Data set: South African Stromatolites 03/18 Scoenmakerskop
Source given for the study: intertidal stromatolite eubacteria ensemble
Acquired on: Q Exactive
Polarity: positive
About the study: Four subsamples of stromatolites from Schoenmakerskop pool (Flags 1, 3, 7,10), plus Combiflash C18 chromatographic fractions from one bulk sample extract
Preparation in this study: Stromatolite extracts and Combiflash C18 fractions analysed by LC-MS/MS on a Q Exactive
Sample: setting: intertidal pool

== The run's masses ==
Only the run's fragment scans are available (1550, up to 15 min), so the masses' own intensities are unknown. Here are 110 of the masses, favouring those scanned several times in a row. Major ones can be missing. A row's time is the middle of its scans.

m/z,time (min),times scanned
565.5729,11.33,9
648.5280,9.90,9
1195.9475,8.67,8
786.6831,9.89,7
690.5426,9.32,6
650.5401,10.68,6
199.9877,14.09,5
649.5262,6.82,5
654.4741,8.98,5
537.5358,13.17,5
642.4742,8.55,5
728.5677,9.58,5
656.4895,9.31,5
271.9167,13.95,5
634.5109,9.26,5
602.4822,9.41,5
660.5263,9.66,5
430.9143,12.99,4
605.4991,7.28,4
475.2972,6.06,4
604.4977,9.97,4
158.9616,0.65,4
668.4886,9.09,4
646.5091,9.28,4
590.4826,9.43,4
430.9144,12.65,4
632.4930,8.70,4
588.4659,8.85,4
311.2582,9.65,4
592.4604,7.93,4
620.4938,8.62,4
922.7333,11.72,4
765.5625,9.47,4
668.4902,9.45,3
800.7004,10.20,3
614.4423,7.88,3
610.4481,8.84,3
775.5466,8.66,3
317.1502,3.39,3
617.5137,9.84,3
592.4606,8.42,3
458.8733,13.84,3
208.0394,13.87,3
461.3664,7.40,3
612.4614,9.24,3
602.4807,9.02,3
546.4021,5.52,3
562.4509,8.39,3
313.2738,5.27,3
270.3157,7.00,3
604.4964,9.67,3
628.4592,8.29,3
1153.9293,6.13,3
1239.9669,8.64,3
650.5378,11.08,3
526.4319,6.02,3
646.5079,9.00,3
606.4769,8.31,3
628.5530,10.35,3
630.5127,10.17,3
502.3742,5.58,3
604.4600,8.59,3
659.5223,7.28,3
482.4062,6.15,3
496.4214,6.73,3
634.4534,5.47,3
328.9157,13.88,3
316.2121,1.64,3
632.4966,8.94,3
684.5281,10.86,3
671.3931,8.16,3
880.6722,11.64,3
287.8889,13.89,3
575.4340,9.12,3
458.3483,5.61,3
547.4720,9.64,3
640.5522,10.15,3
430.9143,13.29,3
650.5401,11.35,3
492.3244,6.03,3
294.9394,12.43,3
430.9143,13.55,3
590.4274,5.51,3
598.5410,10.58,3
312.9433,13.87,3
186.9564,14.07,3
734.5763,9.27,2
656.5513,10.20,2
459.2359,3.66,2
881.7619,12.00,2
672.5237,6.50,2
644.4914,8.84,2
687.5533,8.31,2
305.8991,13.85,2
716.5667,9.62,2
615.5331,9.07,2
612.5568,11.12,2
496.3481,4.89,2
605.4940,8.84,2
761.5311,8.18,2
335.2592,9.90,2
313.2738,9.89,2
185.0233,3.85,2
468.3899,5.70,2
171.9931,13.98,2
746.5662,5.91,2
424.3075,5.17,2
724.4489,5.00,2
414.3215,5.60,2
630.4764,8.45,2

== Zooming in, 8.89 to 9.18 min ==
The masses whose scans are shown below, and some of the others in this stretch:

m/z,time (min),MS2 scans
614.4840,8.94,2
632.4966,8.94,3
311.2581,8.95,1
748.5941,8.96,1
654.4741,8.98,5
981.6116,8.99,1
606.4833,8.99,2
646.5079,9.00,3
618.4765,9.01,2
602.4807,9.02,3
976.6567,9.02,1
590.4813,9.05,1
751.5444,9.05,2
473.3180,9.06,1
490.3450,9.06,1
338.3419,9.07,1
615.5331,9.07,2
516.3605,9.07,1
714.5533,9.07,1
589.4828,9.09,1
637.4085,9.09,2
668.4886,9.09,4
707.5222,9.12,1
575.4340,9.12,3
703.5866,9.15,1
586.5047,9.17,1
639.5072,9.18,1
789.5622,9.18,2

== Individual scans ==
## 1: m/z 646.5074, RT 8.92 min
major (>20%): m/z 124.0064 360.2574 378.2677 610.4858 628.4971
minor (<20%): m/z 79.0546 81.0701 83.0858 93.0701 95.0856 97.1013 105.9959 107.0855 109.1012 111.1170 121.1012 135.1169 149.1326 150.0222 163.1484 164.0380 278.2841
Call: Ion C36H72NO6S+, likely [M+H]+ of C36H71NO6S; structure open. (p = 0.82).
Candidates for C36H71NO6S [M+H]+, with the chance of each:
  CC(C)CCCCCCCCCCCC=CC(O)C(CS(=O)(=O)O)NC(=O)CC(O)CCCCCCCCCCCC(C)C (in silico), p=0.15
  CCCCCCCCCCCCCCC=CC(O)C(CS(=O)(=O)O)NC(=O)C(O)CCCCCCCCCCCCCCC, p=0.05
  something else, p=0.80
Peak formulas, by exact mass:
  m/z 628.4971 C36H70NO5S+
  m/z 610.4858 C36H68NO4S+
  m/z 378.2677 C19H40NO4S+
  m/z 360.2574 C19H38NO3S+
  m/z 278.2841 C19H36N+
  m/z 164.0380 C5H10NO3S+
  m/z 163.1484 C12H19+
  m/z 150.0222 C4H8NO3S+
  m/z 149.1326 C11H17+
  m/z 135.1169 C10H15+
  m/z 124.0064 C2H6NO3S+
  m/z 111.1170 C8H15+
  m/z 109.1012 C8H13+
  m/z 107.0855 C8H11+
  m/z 105.9959 C2H4NO2S+
  m/z 97.1013 C7H13+
  m/z 95.0856 C7H11+
  m/z 93.0701 C7H9+
  m/z 83.0858 C6H11+
  m/z 81.0701 C6H9+
  m/z 79.0546 C6H7+

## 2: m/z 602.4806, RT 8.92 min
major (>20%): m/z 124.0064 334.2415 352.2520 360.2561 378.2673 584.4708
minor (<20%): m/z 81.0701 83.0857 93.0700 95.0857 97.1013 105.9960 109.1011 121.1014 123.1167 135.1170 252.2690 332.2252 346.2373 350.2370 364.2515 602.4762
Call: Ion formula C34H68NO5S+; adduct and structure open. (p = 1.00).
Peak formulas, by exact mass:
  m/z 602.4762 C34H68NO5S+ precursor
  m/z 584.4708 C34H66NO4S+
  m/z 378.2673 C19H40NO4S+
  m/z 364.2515 C18H38NO4S+
  m/z 360.2561 C19H38NO3S+
  m/z 352.2520 C17H38NO4S+
  m/z 350.2370 C17H36NO4S+
  m/z 334.2415 C17H36NO3S+
  m/z 332.2252 C17H34NO3S+
  m/z 252.2690 C17H34N+
  m/z 135.1170 C10H15+
  m/z 124.0064 C2H6NO3S+
  m/z 109.1011 C8H13+
  m/z 105.9960 C2H4NO2S+
  m/z 97.1013 C7H13+
  m/z 95.0857 C7H11+
  m/z 93.0700 C7H9+
  m/z 83.0857 C6H11+
  m/z 81.0701 C6H9+

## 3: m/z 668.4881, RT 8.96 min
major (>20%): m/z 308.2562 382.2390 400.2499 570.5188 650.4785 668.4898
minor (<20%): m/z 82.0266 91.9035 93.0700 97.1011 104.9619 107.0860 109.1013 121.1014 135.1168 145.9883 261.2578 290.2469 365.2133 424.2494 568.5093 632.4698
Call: Tentative composition C36H71NNaO6S+. This ion alone may not settle the call. (p = 0.63).
Peak formulas, by exact mass:
  m/z 668.4898 C36H71NNaO6S+ precursor
  m/z 650.4785 C36H69NNaO5S+
  m/z 424.2494 C21H39NNaO4S+
  m/z 400.2499 C19H39NNaO4S+
  m/z 382.2390 C19H37NNaO3S+
  m/z 365.2133 C19H34NaO3S+
  m/z 308.2562 C17H35NNaO2+
  m/z 290.2469 C17H33NNaO+
  m/z 261.2578 C19H33+
  m/z 145.9883 C2H5NNaO3S+
  m/z 135.1168 C10H15+
  m/z 109.1013 C8H13+
  m/z 107.0860 C8H11+
  m/z 104.9619 H2NaO3S+
  m/z 97.1011 C7H13+
  m/z 93.0700 C7H9+
  m/z 82.0266 C2H5NNaO+

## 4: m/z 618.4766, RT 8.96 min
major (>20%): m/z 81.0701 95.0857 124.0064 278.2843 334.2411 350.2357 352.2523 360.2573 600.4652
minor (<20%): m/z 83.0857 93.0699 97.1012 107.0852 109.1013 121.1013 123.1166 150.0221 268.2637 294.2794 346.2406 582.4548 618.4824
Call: Ion C34H68NO6S+, likely [M+H]+ of C34H67NO6S; structure open. (p = 0.96). Class: Fatty Acyls.
Candidates for C34H67NO6S [M+H]+, with the chance of each:
  CC(C)CCCCCCCCCCCC=CC(O)C(CS(=O)(=O)O)NC(=O)C(O)CCCCCCCCCCC(C)C (in silico), p=0.13
  CCCCCCCCCCCCCCC=CC(O)C(CS(=O)(=O)O)NC(=O)C(O)CCCCCCCCCCCCC, p=0.06
  Flavocristamide A, CC(C)CCCCCCCCCC=CC(O)C(CS(=O)(=O)O)NC(=O)CC(O)CCCCCCCCCCCC(C)C, p=0.05
  something else, p=0.76
Peak formulas, by exact mass:
  m/z 618.4824 C34H68NO6S+ precursor
  m/z 600.4652 C34H66NO5S+
  m/z 582.4548 C34H64NO4S+
  m/z 360.2573 C19H38NO3S+
  m/z 352.2523 C17H38NO4S+
  m/z 350.2357 C17H36NO4S+
  m/z 346.2406 C18H36NO3S+
  m/z 334.2411 C17H36NO3S+
  m/z 294.2794 C19H36NO+
  m/z 278.2843 C19H36N+
  m/z 268.2637 C17H34NO+
  m/z 150.0221 C4H8NO3S+
  m/z 124.0064 C2H6NO3S+
  m/z 109.1013 C8H13+
  m/z 107.0852 C8H11+
  m/z 97.1012 C7H13+
  m/z 95.0857 C7H11+
  m/z 93.0699 C7H9+
  m/z 83.0857 C6H11+
  m/z 81.0701 C6H9+

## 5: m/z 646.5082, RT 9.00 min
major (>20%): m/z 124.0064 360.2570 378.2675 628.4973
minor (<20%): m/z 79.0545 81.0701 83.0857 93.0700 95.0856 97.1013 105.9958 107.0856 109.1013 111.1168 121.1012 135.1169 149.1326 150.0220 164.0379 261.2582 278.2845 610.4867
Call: Ion C36H72NO6S+, likely [M+H]+ of C36H71NO6S; structure open. (p = 0.82).
Candidates for C36H71NO6S [M+H]+, with the chance of each:
  CC(C)CCCCCCCCCCCC=CC(O)C(CS(=O)(=O)O)NC(=O)CC(O)CCCCCCCCCCCC(C)C (in silico), p=0.15
  CCCCCCCCCCCCCCC=CC(O)C(CS(=O)(=O)O)NC(=O)C(O)CCCCCCCCCCCCCCC, p=0.05
  something else, p=0.80
Peak formulas, by exact mass:
  m/z 628.4973 C36H70NO5S+
  m/z 610.4867 C36H68NO4S+
  m/z 378.2675 C19H40NO4S+
  m/z 360.2570 C19H38NO3S+
  m/z 278.2845 C19H36N+
  m/z 261.2582 C19H33+
  m/z 164.0379 C5H10NO3S+
  m/z 150.0220 C4H8NO3S+
  m/z 149.1326 C11H17+
  m/z 135.1169 C10H15+
  m/z 124.0064 C2H6NO3S+
  m/z 111.1168 C8H15+
  m/z 109.1013 C8H13+
  m/z 107.0856 C8H11+
  m/z 105.9958 C2H4NO2S+
  m/z 97.1013 C7H13+
  m/z 95.0856 C7H11+
  m/z 93.0700 C7H9+
  m/z 83.0857 C6H11+
  m/z 81.0701 C6H9+
  m/z 79.0545 C6H7+

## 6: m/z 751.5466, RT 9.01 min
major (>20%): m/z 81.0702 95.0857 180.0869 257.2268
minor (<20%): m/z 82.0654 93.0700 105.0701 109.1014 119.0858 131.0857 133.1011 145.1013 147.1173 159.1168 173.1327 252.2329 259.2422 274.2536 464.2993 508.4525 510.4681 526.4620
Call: Fragments with one fitting formula: 173.1327 C13H17+, 159.1168 C12H15+, 147.1173 C11H15+, 145.1013 C11H13+, 133.1011 C10H13+, 131.0857 C10H11+, 119.0858 C9H11+, 109.1014 C8H13+, 105.0701 C8H9+, 95.0857 C7H11+, 93.0700 C7H9+, 82.0654 C5H8N+, 81.0702 C6H9+. Formula candidates: C42H75N2O9+ 0.34. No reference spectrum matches.

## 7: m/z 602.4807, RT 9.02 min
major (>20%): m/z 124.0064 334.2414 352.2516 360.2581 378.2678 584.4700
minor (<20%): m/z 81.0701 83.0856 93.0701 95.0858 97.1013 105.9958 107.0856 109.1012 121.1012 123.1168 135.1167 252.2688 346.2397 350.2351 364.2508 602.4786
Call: [M+H]+ of C34H67NO5S; a weak lead is CCCCCCCC=CCCCCCCCC(=O)NC(CS(=O)(=O)O)C(O)CCCCCCCCCCCCCC or something close to it. (p = 0.51).
Candidates, with the chance of each:
  CCCCCCCC=CCCCCCCCC(=O)NC(CS(=O)(=O)O)C(O)CCCCCCCCCCCCCC as [M+H]+, p=0.26
  Sulfobacin A, CC(C)CCCCCCCCCCCC(O)CC(=O)NC(CS(=O)(=O)O)C(O)CCCCCCCCCCCC(C)C as [M+H-H2O]+, p=0.07
  something else, p=0.67
Peak formulas, by exact mass:
  m/z 602.4786 C34H68NO5S+ precursor
  m/z 584.4700 C34H66NO4S+
  m/z 378.2678 C19H40NO4S+
  m/z 364.2508 C18H38NO4S+
  m/z 360.2581 C19H38NO3S+
  m/z 352.2516 C17H38NO4S+
  m/z 350.2351 C17H36NO4S+
  m/z 334.2414 C17H36NO3S+
  m/z 252.2688 C17H34N+
  m/z 135.1167 C10H15+
  m/z 124.0064 C2H6NO3S+
  m/z 109.1012 C8H13+
  m/z 107.0856 C8H11+
  m/z 105.9958 C2H4NO2S+
  m/z 97.1013 C7H13+
  m/z 95.0858 C7H11+
  m/z 93.0701 C7H9+
  m/z 83.0856 C6H11+
  m/z 81.0701 C6H9+

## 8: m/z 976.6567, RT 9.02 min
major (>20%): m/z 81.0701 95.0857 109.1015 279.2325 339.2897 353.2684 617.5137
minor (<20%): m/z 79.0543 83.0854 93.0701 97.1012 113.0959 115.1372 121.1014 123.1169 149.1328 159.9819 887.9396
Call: Fragments with one fitting formula: 149.1328 C11H17+, 113.0959 C7H13O+, 109.1015 C8H13+, 97.1012 C7H13+, 95.0857 C7H11+, 93.0701 C7H9+, 83.0854 C6H11+, 81.0701 C6H9+, 79.0543 C6H7+. No confident formula. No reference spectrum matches.

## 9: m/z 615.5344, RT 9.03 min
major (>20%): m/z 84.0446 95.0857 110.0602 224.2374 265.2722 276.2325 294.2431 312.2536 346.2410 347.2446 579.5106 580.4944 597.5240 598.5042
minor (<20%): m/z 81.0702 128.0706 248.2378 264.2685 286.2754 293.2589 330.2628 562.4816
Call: Losses from the precursor: H2O to 597.5240. Fragments with one fitting formula: 128.0706 C6H10NO2+, 110.0602 C6H8NO+, 95.0857 C7H11+, 84.0446 C4H6NO+, 81.0702 C6H9+. Often a marker: 84.0446 (glutamate or glutamine fragment); isomers are possible. No confident formula. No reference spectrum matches.

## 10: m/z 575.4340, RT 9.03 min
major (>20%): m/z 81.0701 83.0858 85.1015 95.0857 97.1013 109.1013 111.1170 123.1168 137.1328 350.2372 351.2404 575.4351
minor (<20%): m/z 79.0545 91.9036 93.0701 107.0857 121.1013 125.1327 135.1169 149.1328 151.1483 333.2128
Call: Tentative composition C32H63O6S+. This ion alone may not settle the call. (p = 0.50).
Peak formulas, by exact mass:
  m/z 575.4351 C32H63O6S+ precursor
  m/z 151.1483 C11H19+
  m/z 149.1328 C11H17+
  m/z 137.1328 C10H17+
  m/z 135.1169 C10H15+
  m/z 125.1327 C9H17+
  m/z 111.1170 C8H15+
  m/z 109.1013 C8H13+
  m/z 107.0857 C8H11+
  m/z 97.1013 C7H13+
  m/z 95.0857 C7H11+
  m/z 93.0701 C7H9+
  m/z 85.1015 C6H13+
  m/z 83.0858 C6H11+
  m/z 81.0701 C6H9+
  m/z 79.0545 C6H7+

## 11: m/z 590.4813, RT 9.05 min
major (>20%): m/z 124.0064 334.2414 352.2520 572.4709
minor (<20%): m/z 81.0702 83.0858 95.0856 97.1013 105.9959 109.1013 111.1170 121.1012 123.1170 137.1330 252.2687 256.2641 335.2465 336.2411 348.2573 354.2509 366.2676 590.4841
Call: C33H67NO5S, [M+H]+: C(CCCC)CCCCCCCCCCC(O)C(CS(=O)(=O)O)NC(=O)CCCCCCCCCCCCCC or an isomer (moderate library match). The spectrum does not place double bonds or branches.
Peak formulas, by exact mass:
  m/z 590.4841 C33H68NO5S+ precursor
  m/z 572.4709 C33H66NO4S+
  m/z 366.2676 C18H40NO4S+
  m/z 352.2520 C17H38NO4S+
  m/z 348.2573 C18H38NO3S+
  m/z 334.2414 C17H36NO3S+
  m/z 256.2641 C16H34NO+
  m/z 252.2687 C17H34N+
  m/z 137.1330 C10H17+
  m/z 124.0064 C2H6NO3S+
  m/z 109.1013 C8H13+
  m/z 95.0856 C7H11+
  m/z 81.0702 C6H9+

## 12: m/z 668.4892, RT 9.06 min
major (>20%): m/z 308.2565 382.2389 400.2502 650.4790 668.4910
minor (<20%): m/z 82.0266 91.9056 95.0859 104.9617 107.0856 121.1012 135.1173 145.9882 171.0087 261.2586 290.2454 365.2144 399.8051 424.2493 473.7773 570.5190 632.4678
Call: Ion C36H71NNaO6S+, likely [M+Na]+ of C36H71NO6S; structure open. This ion alone may not settle the call. (p = 0.75).
Peak formulas, by exact mass:
  m/z 668.4910 C36H71NNaO6S+ precursor
  m/z 650.4790 C36H69NNaO5S+
  m/z 424.2493 C21H39NNaO4S+
  m/z 400.2502 C19H39NNaO4S+
  m/z 382.2389 C19H37NNaO3S+
  m/z 365.2144 C21H33O3S+
  m/z 308.2565 C17H35NNaO2+
  m/z 290.2454 C17H33NNaO+
  m/z 261.2586 C19H33+
  m/z 145.9882 C2H5NNaO3S+
  m/z 135.1173 C10H15+
  m/z 107.0856 C8H11+
  m/z 104.9617 H2NaO3S+
  m/z 95.0859 C7H11+
  m/z 82.0266 C2H5NNaO+

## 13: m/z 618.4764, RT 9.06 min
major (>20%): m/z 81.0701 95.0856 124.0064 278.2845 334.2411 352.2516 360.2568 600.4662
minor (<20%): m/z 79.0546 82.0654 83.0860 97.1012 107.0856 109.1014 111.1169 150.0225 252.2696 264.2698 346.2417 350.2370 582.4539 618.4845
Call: Ion C34H68NO6S+, likely [M+H]+ of C34H67NO6S; structure open. (p = 0.96).
Candidates for C34H67NO6S [M+H]+, with the chance of each:
  CC(C)CCCCCCCCCCCC=CC(O)C(CS(=O)(=O)O)NC(=O)C(O)CCCCCCCCCCC(C)C (in silico), p=0.13
  CCCCCCCCCCCCCCC=CC(O)C(CS(=O)(=O)O)NC(=O)C(O)CCCCCCCCCCCCC, p=0.06
  Flavocristamide A, CC(C)CCCCCCCCCC=CC(O)C(CS(=O)(=O)O)NC(=O)CC(O)CCCCCCCCCCCC(C)C, p=0.05
  something else, p=0.76
Peak formulas, by exact mass:
  m/z 600.4662 C34H66NO5S+
  m/z 582.4539 C34H64NO4S+
  m/z 360.2568 C19H38NO3S+
  m/z 352.2516 C17H38NO4S+
  m/z 350.2370 C17H36NO4S+
  m/z 346.2417 C18H36NO3S+
  m/z 334.2411 C17H36NO3S+
  m/z 278.2845 C19H36N+
  m/z 264.2698 C18H34N+
  m/z 252.2696 C17H34N+
  m/z 150.0225 C4H8NO3S+
  m/z 124.0064 C2H6NO3S+
  m/z 111.1169 C8H15+
  m/z 109.1014 C8H13+
  m/z 107.0856 C8H11+
  m/z 97.1012 C7H13+
  m/z 95.0856 C7H11+
  m/z 83.0860 C6H11+
  m/z 82.0654 C5H8N+
  m/z 81.0701 C6H9+
  m/z 79.0546 C6H7+

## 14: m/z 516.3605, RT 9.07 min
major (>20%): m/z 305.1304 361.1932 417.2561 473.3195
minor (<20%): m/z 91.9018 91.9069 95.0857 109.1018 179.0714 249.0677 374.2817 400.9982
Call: Formula candidates: C31H51NO3P+ 0.21. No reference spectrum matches.

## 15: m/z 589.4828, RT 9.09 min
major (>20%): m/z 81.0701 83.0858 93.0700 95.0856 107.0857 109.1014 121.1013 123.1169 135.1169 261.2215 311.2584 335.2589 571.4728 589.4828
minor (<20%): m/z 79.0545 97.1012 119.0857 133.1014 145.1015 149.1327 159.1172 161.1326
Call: Ion formula C37H65O5+; adduct and structure open. (p = 0.95). Class: Glycerolipids.
Peak formulas, by exact mass:
  m/z 589.4828 C37H65O5+ precursor
  m/z 571.4728 C37H63O4+
  m/z 335.2589 C21H35O3+
  m/z 311.2584 C19H35O3+
  m/z 261.2215 C18H29O+
  m/z 161.1326 C12H17+
  m/z 159.1172 C12H15+
  m/z 149.1327 C11H17+
  m/z 145.1015 C11H13+
  m/z 135.1169 C10H15+
  m/z 133.1014 C10H13+
  m/z 119.0857 C9H11+
  m/z 109.1014 C8H13+
  m/z 107.0857 C8H11+
  m/z 97.1012 C7H13+
  m/z 95.0856 C7H11+
  m/z 93.0700 C7H9+
  m/z 83.0858 C6H11+
  m/z 81.0701 C6H9+
  m/z 79.0545 C6H7+

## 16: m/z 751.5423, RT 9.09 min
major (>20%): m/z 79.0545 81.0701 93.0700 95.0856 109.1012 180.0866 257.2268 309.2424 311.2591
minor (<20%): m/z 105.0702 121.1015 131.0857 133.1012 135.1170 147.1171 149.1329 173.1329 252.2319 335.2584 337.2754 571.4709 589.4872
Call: Fragments with one fitting formula: 173.1329 C13H17+, 149.1329 C11H17+, 147.1171 C11H15+, 135.1170 C10H15+, 133.1012 C10H13+, 131.0857 C10H11+, 109.1012 C8H13+, 105.0702 C8H9+, 95.0856 C7H11+, 93.0700 C7H9+, 81.0701 C6H9+, 79.0545 C6H7+. No confident formula. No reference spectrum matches.

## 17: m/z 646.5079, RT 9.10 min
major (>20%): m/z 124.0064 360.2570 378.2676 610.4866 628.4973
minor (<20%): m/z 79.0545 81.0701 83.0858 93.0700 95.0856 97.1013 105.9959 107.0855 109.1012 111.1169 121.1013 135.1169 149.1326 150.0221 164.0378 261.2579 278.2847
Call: Ion C36H72NO6S+, likely [M+H]+ of C36H71NO6S; structure open. (p = 0.82).
Candidates for C36H71NO6S [M+H]+, with the chance of each:
  CC(C)CCCCCCCCCCCC=CC(O)C(CS(=O)(=O)O)NC(=O)CC(O)CCCCCCCCCCCC(C)C (in silico), p=0.15
  CCCCCCCCCCCCCCC=CC(O)C(CS(=O)(=O)O)NC(=O)C(O)CCCCCCCCCCCCCCC, p=0.05
  something else, p=0.80
Peak formulas, by exact mass:
  m/z 628.4973 C36H70NO5S+
  m/z 610.4866 C36H68NO4S+
  m/z 378.2676 C19H40NO4S+
  m/z 360.2570 C19H38NO3S+
  m/z 278.2847 C19H36N+
  m/z 261.2579 C19H33+
  m/z 164.0378 C5H10NO3S+
  m/z 150.0221 C4H8NO3S+
  m/z 149.1326 C11H17+
  m/z 135.1169 C10H15+
  m/z 124.0064 C2H6NO3S+
  m/z 111.1169 C8H15+
  m/z 109.1012 C8H13+
  m/z 107.0855 C8H11+
  m/z 105.9959 C2H4NO2S+
  m/z 97.1013 C7H13+
  m/z 95.0856 C7H11+
  m/z 93.0700 C7H9+
  m/z 83.0858 C6H11+
  m/z 81.0701 C6H9+
  m/z 79.0545 C6H7+

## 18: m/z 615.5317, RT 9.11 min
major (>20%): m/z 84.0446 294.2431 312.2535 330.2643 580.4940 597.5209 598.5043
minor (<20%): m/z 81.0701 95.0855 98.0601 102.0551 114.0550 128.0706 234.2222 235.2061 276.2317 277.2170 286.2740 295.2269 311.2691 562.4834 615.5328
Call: Formula only (level 4): C35H70N2O6, [M+H]+.
Peak formulas, by exact mass:
  m/z 615.5328 C35H71N2O6+ precursor
  m/z 598.5043 C35H68NO6+
  m/z 597.5209 C35H69N2O5+
  m/z 580.4940 C35H66NO5+
  m/z 562.4834 C35H64NO4+
  m/z 330.2643 C18H36NO4+
  m/z 312.2535 C18H34NO3+
  m/z 311.2691 C18H35N2O2+
  m/z 295.2269 C18H31O3+
  m/z 294.2431 C18H32NO2+
  m/z 286.2740 C17H36NO2+
  m/z 277.2170 C18H29O2+
  m/z 276.2317 C18H30NO+
  m/z 235.2061 C16H27O+
  m/z 234.2222 C16H28N+
  m/z 128.0706 C6H10NO2+
  m/z 114.0550 C5H8NO2+
  m/z 102.0551 C4H8NO2+
  m/z 98.0601 C5H8NO+
  m/z 95.0855 C7H11+
  m/z 84.0446 C4H6NO+
  m/z 81.0701 C6H9+

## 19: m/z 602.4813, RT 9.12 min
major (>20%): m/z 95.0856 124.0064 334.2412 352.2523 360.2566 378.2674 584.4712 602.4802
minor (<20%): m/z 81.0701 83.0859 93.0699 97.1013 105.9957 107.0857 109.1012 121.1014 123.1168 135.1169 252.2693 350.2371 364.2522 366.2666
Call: [M+H]+ of C34H67NO5S; a weak lead is CCCCCCCC=CCCCCCCCC(=O)NC(CS(=O)(=O)O)C(O)CCCCCCCCCCCCCC or something close to it. (p = 0.51).
Candidates, with the chance of each:
  CCCCCCCC=CCCCCCCCC(=O)NC(CS(=O)(=O)O)C(O)CCCCCCCCCCCCCC as [M+H]+, p=0.26
  Sulfobacin A, CC(C)CCCCCCCCCCCC(O)CC(=O)NC(CS(=O)(=O)O)C(O)CCCCCCCCCCCC(C)C as [M+H-H2O]+, p=0.07
  something else, p=0.67
Peak formulas, by exact mass:
  m/z 602.4802 C34H68NO5S+ precursor
  m/z 584.4712 C34H66NO4S+
  m/z 378.2674 C19H40NO4S+
  m/z 366.2666 C18H40NO4S+
  m/z 364.2522 C18H38NO4S+
  m/z 360.2566 C19H38NO3S+
  m/z 352.2523 C17H38NO4S+
  m/z 350.2371 C17H36NO4S+
  m/z 334.2412 C17H36NO3S+
  m/z 252.2693 C17H34N+
  m/z 135.1169 C10H15+
  m/z 124.0064 C2H6NO3S+
  m/z 109.1012 C8H13+
  m/z 107.0857 C8H11+
  m/z 105.9957 C2H4NO2S+
  m/z 97.1013 C7H13+
  m/z 95.0856 C7H11+
  m/z 93.0699 C7H9+
  m/z 83.0859 C6H11+
  m/z 81.0701 C6H9+

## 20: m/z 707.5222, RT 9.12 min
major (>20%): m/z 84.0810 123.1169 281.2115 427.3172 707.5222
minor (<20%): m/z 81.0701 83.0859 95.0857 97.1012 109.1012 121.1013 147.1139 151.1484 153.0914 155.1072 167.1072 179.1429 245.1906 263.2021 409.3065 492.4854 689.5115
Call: Ion C40H71N2O8+, likely [M+H]+ of C40H70N2O8; structure open. (p = 0.81).
Peak formulas, by exact mass:
  m/z 707.5222 C40H71N2O8+ precursor
  m/z 689.5115 C40H69N2O7+
  m/z 427.3172 C23H43N2O5+
  m/z 409.3065 C23H41N2O4+
  m/z 281.2115 C17H29O3+
  m/z 245.1906 C17H25O+
  m/z 179.1429 C12H19O+
  m/z 167.1072 C10H15O2+
  m/z 155.1072 C9H15O2+
  m/z 153.0914 C9H13O2+
  m/z 151.1484 C11H19+
  m/z 147.1139 C6H15N2O2+
  m/z 109.1012 C8H13+
  m/z 97.1012 C7H13+
  m/z 95.0857 C7H11+
  m/z 84.0810 C5H10N+
  m/z 83.0859 C6H11+
  m/z 81.0701 C6H9+

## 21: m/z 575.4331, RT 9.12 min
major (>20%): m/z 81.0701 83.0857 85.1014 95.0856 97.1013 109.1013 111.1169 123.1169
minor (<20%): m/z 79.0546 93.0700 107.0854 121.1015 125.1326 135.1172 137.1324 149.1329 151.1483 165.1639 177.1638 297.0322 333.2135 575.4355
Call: Fragments with one fitting formula: 165.1639 C12H21+, 151.1483 C11H19+, 149.1329 C11H17+, 137.1324 C10H17+, 135.1172 C10H15+, 125.1326 C9H17+, 111.1169 C8H15+, 109.1013 C8H13+, 107.0854 C8H11+, 97.1013 C7H13+, 95.0856 C7H11+, 93.0700 C7H9+, 85.1014 C6H13+, 83.0857 C6H11+, 81.0701 C6H9+, 79.0546 C6H7+. Formula candidates: C35H59O6+ 0.27. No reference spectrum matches.

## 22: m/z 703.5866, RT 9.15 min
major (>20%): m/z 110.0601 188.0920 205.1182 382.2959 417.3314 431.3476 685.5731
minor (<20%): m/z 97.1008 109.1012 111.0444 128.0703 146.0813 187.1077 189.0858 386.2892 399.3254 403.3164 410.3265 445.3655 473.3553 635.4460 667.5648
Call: Losses from the precursor: 2 H2O to 667.5648. Fragments with one fitting formula: 146.0813 C6H12NO3+, 111.0444 C6H7O2+, 110.0601 C6H8NO+, 109.1012 C8H13+, 97.1008 C7H13+. No confident formula. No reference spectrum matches.

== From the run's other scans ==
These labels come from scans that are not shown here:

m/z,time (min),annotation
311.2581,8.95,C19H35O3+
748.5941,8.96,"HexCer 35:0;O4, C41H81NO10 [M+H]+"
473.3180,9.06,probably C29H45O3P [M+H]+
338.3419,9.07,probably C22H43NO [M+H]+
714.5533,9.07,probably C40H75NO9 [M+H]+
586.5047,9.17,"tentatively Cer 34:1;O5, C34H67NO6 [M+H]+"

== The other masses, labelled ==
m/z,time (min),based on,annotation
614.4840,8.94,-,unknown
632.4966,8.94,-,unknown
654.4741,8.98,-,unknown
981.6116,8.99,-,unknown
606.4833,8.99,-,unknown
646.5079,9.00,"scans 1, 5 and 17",probably C36H71NO6S [M+H]+
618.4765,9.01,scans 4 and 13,probably C34H67NO6S [M+H]+
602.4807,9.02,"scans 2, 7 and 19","tentatively CCCCCCCC=CCCCCCCCC(=O)NC(CS(=O)(=O)O)C(O)CCCCCCCCCCCCCC or an isomer, C34H67NO5S [M+H]+"
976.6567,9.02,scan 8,unknown
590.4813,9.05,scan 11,"tentatively CCCCCCCCCCCCCCCC(O)C(CS(=O)(=O)O)NC(=O)CCCCCCCCCCCCCC or an isomer, C33H67NO5S [M+H]+"
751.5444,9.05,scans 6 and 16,unknown
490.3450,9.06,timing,probably [M+NH4]+ of the molecule that gives 473.3180 (C29H45O3P)
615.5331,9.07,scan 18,probably C35H70N2O6 [M+H]+
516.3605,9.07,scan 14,unknown
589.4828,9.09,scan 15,C37H65O5+
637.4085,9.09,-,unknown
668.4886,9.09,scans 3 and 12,probably C36H71NO6S [M+Na]+
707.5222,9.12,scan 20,probably C40H70N2O8 [M+H]+
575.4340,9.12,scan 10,tentatively C32H63O6S+
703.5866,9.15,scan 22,unknown
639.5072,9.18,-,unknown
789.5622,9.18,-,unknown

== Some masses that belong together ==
- At 9.06 min, 2 masses probably come from one molecule, C29H45O3P: 473.3180 [M+H]+ and 490.3450 [M+NH4]+.